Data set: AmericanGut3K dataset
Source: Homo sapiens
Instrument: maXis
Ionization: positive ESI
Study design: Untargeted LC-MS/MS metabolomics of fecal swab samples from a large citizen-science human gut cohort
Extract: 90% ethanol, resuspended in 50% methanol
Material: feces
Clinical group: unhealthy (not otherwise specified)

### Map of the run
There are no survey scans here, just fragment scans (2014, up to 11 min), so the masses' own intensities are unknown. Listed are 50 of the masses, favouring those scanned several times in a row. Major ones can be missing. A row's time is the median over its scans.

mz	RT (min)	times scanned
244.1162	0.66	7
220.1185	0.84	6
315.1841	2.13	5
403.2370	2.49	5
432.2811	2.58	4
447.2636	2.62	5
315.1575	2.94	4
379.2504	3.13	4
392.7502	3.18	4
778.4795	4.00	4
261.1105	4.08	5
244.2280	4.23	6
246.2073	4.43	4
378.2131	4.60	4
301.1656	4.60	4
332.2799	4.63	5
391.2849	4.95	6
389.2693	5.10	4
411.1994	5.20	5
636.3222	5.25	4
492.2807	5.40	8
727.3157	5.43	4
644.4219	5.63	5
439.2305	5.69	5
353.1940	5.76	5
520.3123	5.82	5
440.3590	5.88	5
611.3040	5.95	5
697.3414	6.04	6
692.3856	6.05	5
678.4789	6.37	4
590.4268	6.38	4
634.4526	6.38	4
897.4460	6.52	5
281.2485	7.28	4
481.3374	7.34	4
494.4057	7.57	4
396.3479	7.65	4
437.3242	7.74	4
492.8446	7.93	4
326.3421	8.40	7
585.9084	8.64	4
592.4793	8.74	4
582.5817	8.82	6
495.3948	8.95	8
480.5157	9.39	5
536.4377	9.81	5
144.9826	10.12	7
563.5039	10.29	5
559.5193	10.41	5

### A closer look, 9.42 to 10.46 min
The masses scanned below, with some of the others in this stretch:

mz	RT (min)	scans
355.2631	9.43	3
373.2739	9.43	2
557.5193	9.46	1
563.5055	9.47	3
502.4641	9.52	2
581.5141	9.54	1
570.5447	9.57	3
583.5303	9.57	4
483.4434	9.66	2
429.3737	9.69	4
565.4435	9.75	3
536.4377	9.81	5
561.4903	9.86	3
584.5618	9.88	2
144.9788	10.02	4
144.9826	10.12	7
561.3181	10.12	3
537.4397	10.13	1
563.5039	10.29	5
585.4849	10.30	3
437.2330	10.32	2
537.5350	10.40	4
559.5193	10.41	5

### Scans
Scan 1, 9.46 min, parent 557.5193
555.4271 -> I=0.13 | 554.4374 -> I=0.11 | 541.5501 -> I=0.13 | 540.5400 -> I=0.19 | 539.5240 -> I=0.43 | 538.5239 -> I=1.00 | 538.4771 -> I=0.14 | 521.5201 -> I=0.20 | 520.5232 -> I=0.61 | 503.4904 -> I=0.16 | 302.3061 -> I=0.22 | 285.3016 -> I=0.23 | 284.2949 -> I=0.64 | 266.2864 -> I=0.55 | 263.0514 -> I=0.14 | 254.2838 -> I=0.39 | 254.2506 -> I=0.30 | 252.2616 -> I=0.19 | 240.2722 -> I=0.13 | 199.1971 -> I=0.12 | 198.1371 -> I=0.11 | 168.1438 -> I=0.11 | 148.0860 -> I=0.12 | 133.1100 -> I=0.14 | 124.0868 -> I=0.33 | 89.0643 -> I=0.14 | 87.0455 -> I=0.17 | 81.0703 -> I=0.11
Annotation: By mass alone: 148.0860 C8H10N3+, 81.0703 C6H9+.

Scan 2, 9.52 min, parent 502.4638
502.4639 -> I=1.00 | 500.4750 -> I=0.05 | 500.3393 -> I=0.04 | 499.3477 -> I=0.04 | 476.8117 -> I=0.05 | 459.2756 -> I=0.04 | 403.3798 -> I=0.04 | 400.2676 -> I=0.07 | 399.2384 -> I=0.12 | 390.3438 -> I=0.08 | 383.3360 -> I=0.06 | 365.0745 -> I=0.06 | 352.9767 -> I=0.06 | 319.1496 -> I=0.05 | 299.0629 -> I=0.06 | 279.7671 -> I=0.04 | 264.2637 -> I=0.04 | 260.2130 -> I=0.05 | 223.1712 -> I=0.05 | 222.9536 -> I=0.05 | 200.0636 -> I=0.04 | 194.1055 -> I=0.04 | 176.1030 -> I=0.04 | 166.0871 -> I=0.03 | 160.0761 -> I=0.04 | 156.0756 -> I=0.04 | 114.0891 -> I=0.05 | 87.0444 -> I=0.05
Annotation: Best ion formula, uncertain: C33H60NO2+. A better scan would help confirm this.

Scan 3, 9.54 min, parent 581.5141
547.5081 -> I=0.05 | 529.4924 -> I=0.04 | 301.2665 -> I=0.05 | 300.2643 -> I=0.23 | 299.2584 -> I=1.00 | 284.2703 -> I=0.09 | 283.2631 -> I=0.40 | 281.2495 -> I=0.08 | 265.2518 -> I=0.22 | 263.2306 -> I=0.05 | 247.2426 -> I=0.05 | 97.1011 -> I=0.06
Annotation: Best ion formula, uncertain: C36H69O5+. (p = 0.54).
Peak formulas, by exact mass:
  97.1011 = C7H13+
  247.2426 = C18H31+
  265.2518 = C18H33O+
  283.2631 = C18H35O2+
  299.2584 = C18H35O3+

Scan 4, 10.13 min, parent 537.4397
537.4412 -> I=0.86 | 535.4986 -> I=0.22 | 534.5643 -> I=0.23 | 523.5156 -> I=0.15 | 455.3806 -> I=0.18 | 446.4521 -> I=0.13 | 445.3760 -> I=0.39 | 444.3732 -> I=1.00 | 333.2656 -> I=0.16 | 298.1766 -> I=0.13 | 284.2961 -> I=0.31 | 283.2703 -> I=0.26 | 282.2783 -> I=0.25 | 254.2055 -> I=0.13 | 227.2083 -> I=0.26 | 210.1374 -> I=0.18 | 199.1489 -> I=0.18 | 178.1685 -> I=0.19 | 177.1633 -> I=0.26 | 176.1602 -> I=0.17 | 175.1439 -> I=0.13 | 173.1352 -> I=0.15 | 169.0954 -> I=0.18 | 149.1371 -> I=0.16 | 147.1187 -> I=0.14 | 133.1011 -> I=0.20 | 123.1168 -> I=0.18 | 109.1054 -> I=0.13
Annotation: By mass alone: 123.1168 C9H15+.

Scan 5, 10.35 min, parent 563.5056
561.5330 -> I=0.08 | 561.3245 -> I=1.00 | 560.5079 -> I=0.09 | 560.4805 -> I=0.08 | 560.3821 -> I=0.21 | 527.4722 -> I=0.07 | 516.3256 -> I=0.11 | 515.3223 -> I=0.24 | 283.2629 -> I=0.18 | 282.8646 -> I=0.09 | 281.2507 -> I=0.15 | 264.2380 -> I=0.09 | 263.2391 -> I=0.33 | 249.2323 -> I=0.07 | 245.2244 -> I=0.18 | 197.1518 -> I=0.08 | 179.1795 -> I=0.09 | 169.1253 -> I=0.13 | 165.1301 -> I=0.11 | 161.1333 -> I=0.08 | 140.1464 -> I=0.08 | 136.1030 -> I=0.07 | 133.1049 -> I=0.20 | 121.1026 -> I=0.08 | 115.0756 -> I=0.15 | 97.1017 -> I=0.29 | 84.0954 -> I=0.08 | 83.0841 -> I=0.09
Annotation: Best ion formula, uncertain: C36H67O4+. A better scan would help confirm this. Some main peaks are unassigned, so the spectrum may be mixed.

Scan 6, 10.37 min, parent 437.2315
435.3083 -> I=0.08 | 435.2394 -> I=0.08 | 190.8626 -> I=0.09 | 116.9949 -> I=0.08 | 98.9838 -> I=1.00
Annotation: Formula candidates: C25H34NaO5+ 0.12.

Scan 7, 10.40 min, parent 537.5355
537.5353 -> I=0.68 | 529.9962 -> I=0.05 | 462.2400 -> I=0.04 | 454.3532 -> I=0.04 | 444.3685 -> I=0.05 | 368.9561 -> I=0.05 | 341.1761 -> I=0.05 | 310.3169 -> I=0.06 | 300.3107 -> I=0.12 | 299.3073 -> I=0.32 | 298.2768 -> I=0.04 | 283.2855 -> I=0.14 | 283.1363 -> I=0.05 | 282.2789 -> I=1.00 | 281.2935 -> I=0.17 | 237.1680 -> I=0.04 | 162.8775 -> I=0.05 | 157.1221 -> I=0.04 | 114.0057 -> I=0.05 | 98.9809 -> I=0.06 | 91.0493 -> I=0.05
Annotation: Ion C34H69N2O2+, likely [M+H]+ of C34H68N2O2; structure open. A better scan would help confirm this. (p = 0.93).
Ranked candidates for C34H68N2O2 [M+H]+:
  0.45 N-[2-(hexadecanoylamino)ethyl]hexadecanamide, CCCCCCCCCCCCCCCC(=O)NCCNC(=O)CCCCCCCCCCCCCCC
  0.55 other
Peak formulas, by exact mass:
  91.0493 = C2H7N2O2+
  157.1221 = C9H17O2+
  281.2935 = C18H37N2+
  282.2789 = C18H36NO+
  537.5353 = C34H69N2O2+ (precursor)

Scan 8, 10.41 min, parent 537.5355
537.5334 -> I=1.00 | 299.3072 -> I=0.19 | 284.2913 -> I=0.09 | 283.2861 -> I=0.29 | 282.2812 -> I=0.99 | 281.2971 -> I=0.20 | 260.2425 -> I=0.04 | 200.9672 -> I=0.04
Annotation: Ion formula C34H69N2O2+; adduct and structure open. A better scan would help confirm this.

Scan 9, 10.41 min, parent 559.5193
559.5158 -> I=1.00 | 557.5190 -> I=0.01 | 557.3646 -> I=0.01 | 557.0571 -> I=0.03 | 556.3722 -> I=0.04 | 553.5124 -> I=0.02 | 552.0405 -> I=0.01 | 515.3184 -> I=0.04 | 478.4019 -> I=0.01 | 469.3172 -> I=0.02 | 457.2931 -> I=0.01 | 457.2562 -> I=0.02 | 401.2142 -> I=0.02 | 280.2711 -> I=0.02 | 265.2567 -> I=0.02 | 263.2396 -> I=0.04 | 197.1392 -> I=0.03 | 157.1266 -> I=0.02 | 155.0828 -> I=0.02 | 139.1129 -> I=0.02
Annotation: Comes out with scan 7, and together they fit one molecule, C34H68N2O2, as [M+H]+ there and [M+Na]+ here. So this ion is probably C34H68N2NaO2+.

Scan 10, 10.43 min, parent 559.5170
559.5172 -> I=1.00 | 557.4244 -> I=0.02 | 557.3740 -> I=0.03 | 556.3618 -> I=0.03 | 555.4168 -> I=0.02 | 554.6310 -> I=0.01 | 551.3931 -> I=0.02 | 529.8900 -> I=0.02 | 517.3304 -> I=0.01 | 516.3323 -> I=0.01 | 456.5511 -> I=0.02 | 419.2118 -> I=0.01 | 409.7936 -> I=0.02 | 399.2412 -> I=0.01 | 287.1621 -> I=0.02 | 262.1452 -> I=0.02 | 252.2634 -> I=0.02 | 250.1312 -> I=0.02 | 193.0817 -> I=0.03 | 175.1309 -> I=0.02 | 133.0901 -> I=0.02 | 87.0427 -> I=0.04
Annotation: Comes out with scan 7, and the two masses fit one molecule, C34H68N2O2, as [M+H]+ there and [M+Na]+ here. So this ion is probably C34H68N2NaO2+.

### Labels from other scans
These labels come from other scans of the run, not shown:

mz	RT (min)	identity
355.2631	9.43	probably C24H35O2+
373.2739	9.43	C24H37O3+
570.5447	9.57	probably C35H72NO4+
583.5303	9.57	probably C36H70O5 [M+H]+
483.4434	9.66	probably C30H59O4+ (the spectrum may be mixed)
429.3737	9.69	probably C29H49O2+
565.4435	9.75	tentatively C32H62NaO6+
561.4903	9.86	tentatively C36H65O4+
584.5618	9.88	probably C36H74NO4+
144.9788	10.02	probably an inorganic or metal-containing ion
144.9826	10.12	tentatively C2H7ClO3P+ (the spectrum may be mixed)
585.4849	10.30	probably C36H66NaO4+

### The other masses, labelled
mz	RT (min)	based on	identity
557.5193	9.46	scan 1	unlabelled
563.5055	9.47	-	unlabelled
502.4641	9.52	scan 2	tentatively C33H60NO2+
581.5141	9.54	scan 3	tentatively C36H69O5+
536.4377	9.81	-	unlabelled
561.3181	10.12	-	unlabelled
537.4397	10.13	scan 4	unlabelled
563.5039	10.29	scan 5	tentatively C36H67O4+ (the spectrum may be mixed)
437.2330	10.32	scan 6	unlabelled
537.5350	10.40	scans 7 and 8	probably C34H68N2O2 [M+H]+
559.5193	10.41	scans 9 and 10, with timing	probably [M+Na]+ of the molecule that gives 537.5350 (C34H68N2O2)

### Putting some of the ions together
- At 10.40 min, 2 masses probably come from one molecule, C34H68N2O2: 537.5350 [M+H]+ and 559.5193 [M+Na]+.